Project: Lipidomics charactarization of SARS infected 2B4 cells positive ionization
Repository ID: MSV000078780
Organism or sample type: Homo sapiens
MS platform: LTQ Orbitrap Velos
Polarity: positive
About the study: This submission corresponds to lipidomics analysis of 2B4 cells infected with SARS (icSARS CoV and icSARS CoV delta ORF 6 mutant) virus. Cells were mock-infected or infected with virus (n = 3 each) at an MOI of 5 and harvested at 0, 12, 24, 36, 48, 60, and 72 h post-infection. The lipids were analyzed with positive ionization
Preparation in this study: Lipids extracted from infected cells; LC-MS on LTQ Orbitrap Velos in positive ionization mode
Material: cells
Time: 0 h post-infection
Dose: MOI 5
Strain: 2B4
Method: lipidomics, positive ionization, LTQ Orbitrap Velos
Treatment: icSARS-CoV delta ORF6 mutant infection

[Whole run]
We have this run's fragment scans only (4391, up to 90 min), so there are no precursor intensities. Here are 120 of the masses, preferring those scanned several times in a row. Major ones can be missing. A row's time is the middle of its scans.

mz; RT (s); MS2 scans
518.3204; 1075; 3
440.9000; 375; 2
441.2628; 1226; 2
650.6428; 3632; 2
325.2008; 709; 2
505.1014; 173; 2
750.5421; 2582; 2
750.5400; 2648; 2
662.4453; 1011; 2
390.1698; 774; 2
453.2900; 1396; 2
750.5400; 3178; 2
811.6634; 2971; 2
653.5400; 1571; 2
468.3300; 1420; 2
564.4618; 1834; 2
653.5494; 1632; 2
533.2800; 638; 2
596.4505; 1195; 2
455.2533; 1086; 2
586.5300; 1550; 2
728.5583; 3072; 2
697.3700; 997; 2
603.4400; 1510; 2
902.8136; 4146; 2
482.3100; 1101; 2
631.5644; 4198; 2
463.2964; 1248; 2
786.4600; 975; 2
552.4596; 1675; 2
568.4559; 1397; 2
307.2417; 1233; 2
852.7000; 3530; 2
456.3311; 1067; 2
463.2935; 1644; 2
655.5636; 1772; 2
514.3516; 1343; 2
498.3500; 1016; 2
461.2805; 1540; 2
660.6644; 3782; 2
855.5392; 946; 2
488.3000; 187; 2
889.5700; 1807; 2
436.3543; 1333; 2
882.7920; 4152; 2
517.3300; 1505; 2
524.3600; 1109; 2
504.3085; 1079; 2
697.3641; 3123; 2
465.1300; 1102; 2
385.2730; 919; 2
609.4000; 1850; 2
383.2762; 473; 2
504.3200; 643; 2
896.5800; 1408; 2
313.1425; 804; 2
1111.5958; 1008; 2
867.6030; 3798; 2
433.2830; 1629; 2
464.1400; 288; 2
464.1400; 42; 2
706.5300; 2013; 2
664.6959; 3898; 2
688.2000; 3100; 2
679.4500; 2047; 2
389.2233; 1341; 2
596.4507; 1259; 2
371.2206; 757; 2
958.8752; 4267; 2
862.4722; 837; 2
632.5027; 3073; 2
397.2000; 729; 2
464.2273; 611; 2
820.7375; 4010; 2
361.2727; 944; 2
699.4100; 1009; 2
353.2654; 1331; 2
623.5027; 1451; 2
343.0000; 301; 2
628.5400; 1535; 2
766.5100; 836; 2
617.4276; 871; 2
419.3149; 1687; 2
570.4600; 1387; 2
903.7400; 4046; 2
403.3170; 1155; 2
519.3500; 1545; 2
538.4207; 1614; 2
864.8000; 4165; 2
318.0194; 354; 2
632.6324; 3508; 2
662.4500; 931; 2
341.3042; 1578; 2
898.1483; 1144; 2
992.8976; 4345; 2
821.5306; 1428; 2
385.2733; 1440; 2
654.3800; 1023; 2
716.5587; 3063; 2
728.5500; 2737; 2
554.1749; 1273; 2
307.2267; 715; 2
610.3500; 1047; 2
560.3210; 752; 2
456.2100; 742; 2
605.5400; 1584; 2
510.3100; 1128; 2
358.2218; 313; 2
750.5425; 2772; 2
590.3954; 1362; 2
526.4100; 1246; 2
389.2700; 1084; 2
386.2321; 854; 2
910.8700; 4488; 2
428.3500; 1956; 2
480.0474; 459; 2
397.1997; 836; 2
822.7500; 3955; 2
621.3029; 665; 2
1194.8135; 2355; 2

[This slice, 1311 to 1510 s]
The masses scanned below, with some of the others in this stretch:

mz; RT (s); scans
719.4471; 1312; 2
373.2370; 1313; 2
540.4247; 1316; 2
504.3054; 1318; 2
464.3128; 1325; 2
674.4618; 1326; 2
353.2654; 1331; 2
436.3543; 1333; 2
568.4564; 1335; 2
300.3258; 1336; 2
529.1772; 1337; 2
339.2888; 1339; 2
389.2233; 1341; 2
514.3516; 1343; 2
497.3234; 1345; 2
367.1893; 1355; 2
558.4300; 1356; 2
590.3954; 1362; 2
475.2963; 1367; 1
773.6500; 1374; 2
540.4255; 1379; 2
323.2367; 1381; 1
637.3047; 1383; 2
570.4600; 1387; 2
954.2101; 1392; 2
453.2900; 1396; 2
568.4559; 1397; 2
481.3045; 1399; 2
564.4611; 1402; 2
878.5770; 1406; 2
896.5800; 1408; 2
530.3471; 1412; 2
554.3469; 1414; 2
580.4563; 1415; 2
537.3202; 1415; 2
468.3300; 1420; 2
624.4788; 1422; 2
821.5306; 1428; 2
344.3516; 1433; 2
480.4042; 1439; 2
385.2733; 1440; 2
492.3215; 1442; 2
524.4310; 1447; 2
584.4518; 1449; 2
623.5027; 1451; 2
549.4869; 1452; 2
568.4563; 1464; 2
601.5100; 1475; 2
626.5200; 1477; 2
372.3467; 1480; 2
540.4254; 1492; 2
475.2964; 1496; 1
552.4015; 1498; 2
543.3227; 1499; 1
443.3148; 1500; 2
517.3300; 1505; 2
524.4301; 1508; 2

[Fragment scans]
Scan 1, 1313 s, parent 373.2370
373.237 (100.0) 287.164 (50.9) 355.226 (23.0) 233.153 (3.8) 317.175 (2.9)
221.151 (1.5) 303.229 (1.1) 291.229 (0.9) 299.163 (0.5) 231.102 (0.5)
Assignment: Ion formula C23H33O4+; adduct and structure open.
Peaks: 373.237 = C23H33O4+ precursor; 355.226 = C23H31O3+ (H2O lost); 317.175 = C19H25O4+ (C4H8 lost); 287.164 = C18H23O3+ (C5H10O lost); 233.153 = C15H21O2+

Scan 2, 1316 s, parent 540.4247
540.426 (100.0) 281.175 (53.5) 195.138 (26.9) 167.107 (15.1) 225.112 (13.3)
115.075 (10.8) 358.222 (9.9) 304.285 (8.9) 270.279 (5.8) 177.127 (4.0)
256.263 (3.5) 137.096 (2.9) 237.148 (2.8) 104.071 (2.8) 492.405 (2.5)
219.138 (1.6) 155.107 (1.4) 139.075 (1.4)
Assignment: Ion formula probably C31H58NO6+.
Peaks: 540.426 = C31H58NO6+ precursor; 492.405 = C30H54NO4+ (CH4O2 lost); 358.222 = C18H32NO6+; 304.285 = C17H38NO3+; 281.175 = C16H25O4+; 270.279 = C17H36NO+; 256.263 = C16H34NO+; 237.148 = C14H21O3+; 225.112 = C12H17O4+; 195.138 = C12H19O2+; 177.127 = C12H17O+; 167.107 = C10H15O2+; 137.096 = C9H13O+; 115.075 = C6H11O2+; 104.071 = C4H10NO2+

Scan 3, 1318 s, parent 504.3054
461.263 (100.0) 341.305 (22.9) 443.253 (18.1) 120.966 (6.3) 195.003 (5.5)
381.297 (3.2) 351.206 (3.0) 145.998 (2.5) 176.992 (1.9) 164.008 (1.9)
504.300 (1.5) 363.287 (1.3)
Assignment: Lipid LPE 18:0 (C23H48NO7P, [M+Na]+), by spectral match. Belongs to lysophosphatidylethanolamine.
Peaks: 504.300 = C23H48NNaO7P+ precursor; 461.263 = C21H43NaO7P+ (C2H5N lost); 443.253 = C21H41NaO6P+ (C2H7NO lost); 381.297 = C21H42NaO4+; 363.287 = C21H40NaO3+; 341.305 = C21H41O3+; 195.003 = C3H9NaO6P+; 176.992 = C3H7NaO5P+; 164.008 = C2H8NNaO4P+; 145.998 = C2H6NNaO3P+

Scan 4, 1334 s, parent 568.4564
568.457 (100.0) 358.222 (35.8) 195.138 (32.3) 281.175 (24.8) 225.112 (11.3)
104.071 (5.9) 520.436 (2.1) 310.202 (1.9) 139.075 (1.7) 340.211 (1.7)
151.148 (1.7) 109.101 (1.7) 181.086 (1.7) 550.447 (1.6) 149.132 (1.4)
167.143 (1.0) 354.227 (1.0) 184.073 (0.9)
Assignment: Ion formula probably C33H62NO6+.
Peaks: 568.457 = C33H62NO6+ precursor; 550.447 = C33H60NO5+ (H2O lost); 520.436 = C32H58NO4+ (CH4O2 lost); 358.222 = C18H32NO6+; 340.211 = C18H30NO5+; 310.202 = C17H28NO4+; 281.175 = C16H25O4+; 225.112 = C12H17O4+; 195.138 = C12H19O2+; 181.086 = C10H13O3+; 151.148 = C11H19+; 139.075 = C8H11O2+; 109.101 = C8H13+; 104.071 = C4H10NO2+

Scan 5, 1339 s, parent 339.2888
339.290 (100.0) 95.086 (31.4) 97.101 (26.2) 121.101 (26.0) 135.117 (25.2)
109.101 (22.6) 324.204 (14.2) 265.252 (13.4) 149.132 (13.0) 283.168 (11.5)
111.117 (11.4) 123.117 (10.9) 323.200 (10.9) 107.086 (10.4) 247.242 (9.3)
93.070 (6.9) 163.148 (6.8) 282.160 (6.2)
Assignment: Ion formula C21H39O3+; adduct and structure open.
Peaks: 339.290 = C21H39O3+ precursor; 265.252 = C18H33O+ (C3H6O2 lost); 247.242 = C18H31+ (C3H8O3 lost); 163.148 = C12H19+; 149.132 = C11H17+; 135.117 = C10H15+; 123.117 = C9H15+; 121.101 = C9H13+; 111.117 = C8H15+; 109.101 = C8H13+; 107.086 = C8H11+; 97.101 = C7H13+; 95.086 = C7H11+; 93.070 = C7H9+

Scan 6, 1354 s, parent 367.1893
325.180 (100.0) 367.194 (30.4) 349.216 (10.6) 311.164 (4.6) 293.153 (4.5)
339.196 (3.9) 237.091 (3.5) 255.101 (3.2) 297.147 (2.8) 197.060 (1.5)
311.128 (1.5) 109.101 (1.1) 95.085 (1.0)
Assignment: Ion formula probably C23H27O4+.
Peaks: 367.194 = C23H27O4+ precursor; 325.180 = C21H25O3+ (C2H2O lost); 311.164 = C20H23O3+ (C3H4O lost); 293.153 = C20H21O2+ (C3H6O2 lost)

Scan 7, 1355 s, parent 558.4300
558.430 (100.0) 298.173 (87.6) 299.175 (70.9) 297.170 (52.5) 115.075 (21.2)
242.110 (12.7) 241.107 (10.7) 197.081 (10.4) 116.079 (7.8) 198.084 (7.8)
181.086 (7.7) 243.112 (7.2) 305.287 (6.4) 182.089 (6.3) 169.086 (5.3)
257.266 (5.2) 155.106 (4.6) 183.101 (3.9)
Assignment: By mass alone: 155.106 C9H15O2+, 115.075 C6H11O2+. Formula: undetermined. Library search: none.

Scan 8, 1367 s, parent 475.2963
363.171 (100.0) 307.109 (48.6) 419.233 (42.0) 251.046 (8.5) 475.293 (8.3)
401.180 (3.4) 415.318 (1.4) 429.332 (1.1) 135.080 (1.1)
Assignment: Likely formula C28H43O4P ([M+H]+, ion C28H44O4P+). Class: Organic phosphoric acids and derivatives.
Peaks: 475.293 = C28H44O4P+ precursor; 419.233 = C24H36O4P+ (C4H8 lost); 363.171 = C20H28O4P+; 307.109 = C16H20O4P+; 251.046 = C12H12O4P+
Ranked candidates for C28H43O4P [M+H]+: bis(2,4-ditert-butylphenyl) hydrogen phosphate, CC(C)(C)c1ccc(OP(=O)(O)Oc2ccc(C(C)(C)C)cc2C(C)(C)C)c(C(C)(C)C)c1, p=36%; none of these, p=64%

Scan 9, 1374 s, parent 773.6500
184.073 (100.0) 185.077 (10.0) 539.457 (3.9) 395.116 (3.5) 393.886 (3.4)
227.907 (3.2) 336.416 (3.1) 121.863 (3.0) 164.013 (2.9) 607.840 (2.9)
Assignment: Fragments are those of a sphingomyelin. Mass fits SM 39:1;O2, C44H89N2O6P, as [M+H]+.
Peaks: 184.073 = C5H15NO4P+

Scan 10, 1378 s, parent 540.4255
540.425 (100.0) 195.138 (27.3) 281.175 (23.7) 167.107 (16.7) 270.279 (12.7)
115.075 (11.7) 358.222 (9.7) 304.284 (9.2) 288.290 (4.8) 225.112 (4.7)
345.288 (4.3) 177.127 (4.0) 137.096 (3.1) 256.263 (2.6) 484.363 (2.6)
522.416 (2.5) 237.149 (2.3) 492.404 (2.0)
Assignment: Ion formula probably C31H58NO6+.
Peaks: 540.425 = C31H58NO6+ precursor; 522.416 = C31H56NO5+ (H2O lost); 492.404 = C30H54NO4+ (CH4O2 lost); 484.363 = C27H50NO6+ (C4H8 lost); 358.222 = C18H32NO6+; 304.284 = C17H38NO3+; 288.290 = C17H38NO2+; 281.175 = C16H25O4+; 270.279 = C17H36NO+; 256.263 = C16H34NO+; 237.149 = C14H21O3+; 225.112 = C12H17O4+; 195.138 = C12H19O2+; 177.127 = C12H17O+; 167.107 = C10H15O2+; 137.096 = C9H13O+; 115.075 = C6H11O2+

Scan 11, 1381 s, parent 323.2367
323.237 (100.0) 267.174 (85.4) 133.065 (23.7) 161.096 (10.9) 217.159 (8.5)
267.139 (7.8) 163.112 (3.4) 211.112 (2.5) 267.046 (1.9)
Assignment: Likely formula C23H30O ([M+H]+, ion C23H31O+). Class: Benzene and substituted derivatives.
Peaks: 323.237 = C23H31O+ precursor; 267.174 = C19H23O+ (C4H8 lost); 217.159 = C15H21O+; 161.096 = C11H13O+; 133.065 = C9H9O+

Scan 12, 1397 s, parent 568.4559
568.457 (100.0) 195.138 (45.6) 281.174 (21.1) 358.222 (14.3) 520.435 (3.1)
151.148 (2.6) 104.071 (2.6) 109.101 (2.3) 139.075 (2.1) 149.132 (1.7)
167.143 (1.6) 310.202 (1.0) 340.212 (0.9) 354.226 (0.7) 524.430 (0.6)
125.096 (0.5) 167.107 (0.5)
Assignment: Ion formula probably C33H62NO6+.
Peaks: 568.457 = C33H62NO6+ precursor; 520.435 = C32H58NO4+ (CH4O2 lost); 358.222 = C18H32NO6+; 281.174 = C16H25O4+; 195.138 = C12H19O2+; 151.148 = C11H19+; 139.075 = C8H11O2+; 109.101 = C8H13+; 104.071 = C4H10NO2+

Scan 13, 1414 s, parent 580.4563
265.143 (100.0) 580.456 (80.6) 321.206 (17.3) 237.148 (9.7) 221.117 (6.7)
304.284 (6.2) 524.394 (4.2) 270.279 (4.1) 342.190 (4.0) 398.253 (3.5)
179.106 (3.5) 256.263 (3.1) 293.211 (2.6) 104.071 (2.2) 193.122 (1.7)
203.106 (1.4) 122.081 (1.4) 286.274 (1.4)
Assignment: Level 4: C34H58O6 | [M+NH4]+.
Peaks: 580.456 = C34H62NO6+ precursor; 524.394 = C30H54NO6+ (C4H8 lost); 321.206 = C19H29O4+; 304.284 = C17H38NO3+; 270.279 = C17H36NO+; 265.143 = C15H21O4+; 237.148 = C14H21O3+; 221.117 = C13H17O3+

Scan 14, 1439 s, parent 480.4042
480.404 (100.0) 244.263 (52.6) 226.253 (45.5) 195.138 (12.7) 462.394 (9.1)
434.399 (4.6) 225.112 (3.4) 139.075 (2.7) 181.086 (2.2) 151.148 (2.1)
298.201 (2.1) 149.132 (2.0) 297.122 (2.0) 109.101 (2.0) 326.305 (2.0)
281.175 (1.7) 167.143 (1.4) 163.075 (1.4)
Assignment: Ion formula probably C29H54NO4+.
Peaks: 480.404 = C29H54NO4+ precursor; 462.394 = C29H52NO3+ (H2O lost); 434.399 = C28H52NO2+ (CH2O2 lost); 244.263 = C15H34NO+; 226.253 = C15H32N+; 225.112 = C12H17O4+; 195.138 = C12H19O2+; 181.086 = C10H13O3+; 139.075 = C8H11O2+

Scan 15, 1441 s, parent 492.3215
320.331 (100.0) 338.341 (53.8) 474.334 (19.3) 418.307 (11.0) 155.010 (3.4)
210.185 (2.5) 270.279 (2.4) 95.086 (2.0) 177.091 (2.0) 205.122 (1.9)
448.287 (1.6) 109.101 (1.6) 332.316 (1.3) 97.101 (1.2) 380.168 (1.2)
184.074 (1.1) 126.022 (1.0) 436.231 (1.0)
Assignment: Tentative formulas, best first: C28H47NO4P+, score 0.10. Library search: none.

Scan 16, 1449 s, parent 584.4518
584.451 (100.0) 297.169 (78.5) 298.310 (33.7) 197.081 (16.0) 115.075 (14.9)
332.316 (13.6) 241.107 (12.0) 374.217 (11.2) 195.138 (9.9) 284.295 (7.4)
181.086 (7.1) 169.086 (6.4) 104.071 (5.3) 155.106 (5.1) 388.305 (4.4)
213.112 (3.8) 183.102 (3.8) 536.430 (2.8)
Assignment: Ion formula probably C33H62NO7+.
Peaks: 584.451 = C33H62NO7+ precursor; 388.305 = C21H42NO5+; 374.217 = C18H32NO7+; 332.316 = C19H42NO3+; 298.310 = C19H40NO+; 297.169 = C16H25O5+; 284.295 = C18H38NO+; 241.107 = C12H17O5+; 213.112 = C11H17O4+; 197.081 = C10H13O4+; 195.138 = C12H19O2+; 183.102 = C10H15O3+; 181.086 = C10H13O3+; 169.086 = C9H13O3+; 155.106 = C9H15O2+; 115.075 = C6H11O2+; 104.071 = C4H10NO2+

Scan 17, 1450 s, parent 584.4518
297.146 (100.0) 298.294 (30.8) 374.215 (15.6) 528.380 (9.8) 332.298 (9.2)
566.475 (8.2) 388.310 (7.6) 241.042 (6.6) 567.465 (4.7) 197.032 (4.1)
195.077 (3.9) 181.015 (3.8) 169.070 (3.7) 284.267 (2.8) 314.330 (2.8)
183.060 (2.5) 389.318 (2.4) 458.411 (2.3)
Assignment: Ion formula probably C33H62NO7+. A better scan would help confirm this.

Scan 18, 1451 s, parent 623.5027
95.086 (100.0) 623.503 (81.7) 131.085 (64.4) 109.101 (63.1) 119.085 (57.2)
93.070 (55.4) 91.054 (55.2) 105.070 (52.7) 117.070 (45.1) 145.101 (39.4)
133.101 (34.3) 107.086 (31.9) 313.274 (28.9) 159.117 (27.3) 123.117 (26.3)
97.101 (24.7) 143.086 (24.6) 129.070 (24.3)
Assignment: Ion formula C41H67O4+; adduct and structure open. Class: Glycerolipids.
Peaks: 623.503 = C41H67O4+ precursor; 313.274 = C19H37O3+; 159.117 = C12H15+; 145.101 = C11H13+; 143.086 = C11H11+; 133.101 = C10H13+; 131.085 = C10H11+; 129.070 = C10H9+; 123.117 = C9H15+; 119.085 = C9H11+; 117.070 = C9H9+; 109.101 = C8H13+; 107.086 = C8H11+; 105.070 = C8H9+; 97.101 = C7H13+; 95.086 = C7H11+; 93.070 = C7H9+; 91.054 = C7H7+

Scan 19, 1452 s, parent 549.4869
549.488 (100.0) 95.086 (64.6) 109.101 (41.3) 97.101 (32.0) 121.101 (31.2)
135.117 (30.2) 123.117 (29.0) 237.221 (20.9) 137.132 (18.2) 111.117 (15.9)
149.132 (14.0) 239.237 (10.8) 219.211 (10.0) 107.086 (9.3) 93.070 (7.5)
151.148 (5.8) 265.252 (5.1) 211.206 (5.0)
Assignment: Likely formula C35H66O5 ([M+H-H2O]+, ion C35H65O4+). Class: Glycerolipids.
Peaks: 549.488 = C35H65O4+ precursor; 265.252 = C18H33O+; 239.237 = C16H31O+; 237.221 = C16H29O+; 219.211 = C16H27+; 211.206 = C14H27O+; 151.148 = C11H19+; 149.132 = C11H17+; 137.132 = C10H17+; 135.117 = C10H15+; 123.117 = C9H15+; 121.101 = C9H13+; 111.117 = C8H15+; 109.101 = C8H13+; 107.086 = C8H11+; 97.101 = C7H13+; 95.086 = C7H11+; 93.070 = C7H9+

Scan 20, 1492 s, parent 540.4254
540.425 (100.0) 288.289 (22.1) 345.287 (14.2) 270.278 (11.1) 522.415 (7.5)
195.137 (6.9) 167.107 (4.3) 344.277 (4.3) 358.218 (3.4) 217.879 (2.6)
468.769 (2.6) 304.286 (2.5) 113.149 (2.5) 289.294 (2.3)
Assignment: Ion formula probably C31H58NO6+.
Peaks: 540.425 = C31H58NO6+ precursor; 522.415 = C31H56NO5+ (H2O lost); 288.289 = C17H38NO2+; 270.278 = C17H36NO+; 195.137 = C12H19O2+; 167.107 = C10H15O2+

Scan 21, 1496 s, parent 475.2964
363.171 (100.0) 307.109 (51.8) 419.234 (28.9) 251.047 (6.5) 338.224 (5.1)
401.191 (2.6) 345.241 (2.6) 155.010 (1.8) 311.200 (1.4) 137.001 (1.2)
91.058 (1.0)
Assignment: Likely formula C28H43O4P ([M+H]+, ion C28H44O4P+). Class: Organic phosphoric acids and derivatives.
Peaks: 419.234 = C24H36O4P+ (C4H8 lost); 363.171 = C20H28O4P+; 307.109 = C16H20O4P+; 251.047 = C12H12O4P+
Ranked candidates for C28H43O4P [M+H]+: bis(2,4-ditert-butylphenyl) hydrogen phosphate, CC(C)(C)c1ccc(OP(=O)(O)Oc2ccc(C(C)(C)C)cc2C(C)(C)C)c(C(C)(C)C)c1, p=35%; none of these, p=65%

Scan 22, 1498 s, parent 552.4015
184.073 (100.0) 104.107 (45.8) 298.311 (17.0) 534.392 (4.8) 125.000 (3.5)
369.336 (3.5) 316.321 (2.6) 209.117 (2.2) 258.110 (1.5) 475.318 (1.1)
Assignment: Level 3: LPC 20:0 | C28H58NO7P | [M+H]+.
Peaks: 534.392 = C28H57NO6P+ (H2O lost); 298.311 = C19H40NO+; 184.073 = C5H15NO4P+; 104.107 = C5H14NO+

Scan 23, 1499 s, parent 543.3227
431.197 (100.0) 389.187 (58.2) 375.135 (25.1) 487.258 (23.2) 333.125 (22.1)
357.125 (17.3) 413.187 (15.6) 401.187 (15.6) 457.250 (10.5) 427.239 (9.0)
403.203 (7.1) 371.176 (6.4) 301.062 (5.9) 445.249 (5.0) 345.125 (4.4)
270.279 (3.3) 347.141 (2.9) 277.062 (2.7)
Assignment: Tentative formulas, best first: C32H48O5P+, score 0.25. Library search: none.

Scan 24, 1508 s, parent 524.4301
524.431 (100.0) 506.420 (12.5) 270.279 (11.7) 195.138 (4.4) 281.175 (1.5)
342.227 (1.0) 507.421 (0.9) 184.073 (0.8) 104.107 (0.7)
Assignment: Ion formula probably C31H58NO5+.
Peaks: 524.431 = C31H58NO5+ precursor; 506.420 = C31H56NO4+ (H2O lost); 342.227 = C18H32NO5+; 281.175 = C16H25O4+; 270.279 = C17H36NO+; 195.138 = C12H19O2+; 104.107 = C5H14NO+

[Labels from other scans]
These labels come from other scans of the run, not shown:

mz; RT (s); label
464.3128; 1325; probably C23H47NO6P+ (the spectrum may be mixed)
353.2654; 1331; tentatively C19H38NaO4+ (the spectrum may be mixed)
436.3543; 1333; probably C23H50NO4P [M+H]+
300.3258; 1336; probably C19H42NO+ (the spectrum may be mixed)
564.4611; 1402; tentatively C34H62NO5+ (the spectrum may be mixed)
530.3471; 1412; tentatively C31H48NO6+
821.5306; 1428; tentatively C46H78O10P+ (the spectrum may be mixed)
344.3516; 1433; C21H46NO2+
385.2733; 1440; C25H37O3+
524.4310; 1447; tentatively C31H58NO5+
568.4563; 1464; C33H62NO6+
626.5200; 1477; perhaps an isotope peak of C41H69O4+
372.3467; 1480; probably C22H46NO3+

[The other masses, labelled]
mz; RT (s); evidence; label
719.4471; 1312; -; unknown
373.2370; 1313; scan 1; C23H33O4+
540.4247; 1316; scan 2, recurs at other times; tentatively C31H58NO6+ (perhaps background, or a peak's tail)
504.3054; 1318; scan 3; putatively LPE 18:0, C23H48NO7P [M+Na]+
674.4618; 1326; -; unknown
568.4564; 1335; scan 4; tentatively C33H62NO6+
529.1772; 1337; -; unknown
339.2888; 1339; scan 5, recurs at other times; C21H39O3+ (perhaps background, or a peak's tail)
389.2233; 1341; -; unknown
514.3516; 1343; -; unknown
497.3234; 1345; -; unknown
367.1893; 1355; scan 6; tentatively C23H27O4+
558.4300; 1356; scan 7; unknown
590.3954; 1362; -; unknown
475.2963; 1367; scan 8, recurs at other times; probably C28H43O4P [M+H]+ (perhaps background, or a peak's tail)
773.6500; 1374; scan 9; SM 39:1;O2, C44H89N2O6P [M+H]+
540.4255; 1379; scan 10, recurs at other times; tentatively C31H58NO6+ (perhaps background, or a peak's tail)
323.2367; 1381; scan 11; probably C23H30O [M+H]+
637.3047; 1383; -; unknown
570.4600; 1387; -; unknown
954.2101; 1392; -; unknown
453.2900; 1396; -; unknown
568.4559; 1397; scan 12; tentatively C33H62NO6+
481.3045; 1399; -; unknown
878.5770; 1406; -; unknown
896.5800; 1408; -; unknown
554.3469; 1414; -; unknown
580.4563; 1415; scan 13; probably C34H58O6 [M+NH4]+
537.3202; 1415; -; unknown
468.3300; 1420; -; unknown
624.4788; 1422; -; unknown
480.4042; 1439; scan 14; tentatively C29H54NO4+
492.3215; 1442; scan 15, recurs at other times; unknown (perhaps background, or a peak's tail)
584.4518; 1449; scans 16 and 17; tentatively C33H62NO7+
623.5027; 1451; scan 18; C41H67O4+
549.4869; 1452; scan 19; probably C35H66O5 [M+H-H2O]+
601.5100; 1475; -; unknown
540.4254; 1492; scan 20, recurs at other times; tentatively C31H58NO6+ (perhaps background, or a peak's tail)
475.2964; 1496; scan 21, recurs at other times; probably C28H43O4P [M+H]+ (perhaps background, or a peak's tail)
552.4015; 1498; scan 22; LPC 20:0, C28H58NO7P [M+H]+
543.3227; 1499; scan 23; unknown
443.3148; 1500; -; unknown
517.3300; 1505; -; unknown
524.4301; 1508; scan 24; tentatively C31H58NO5+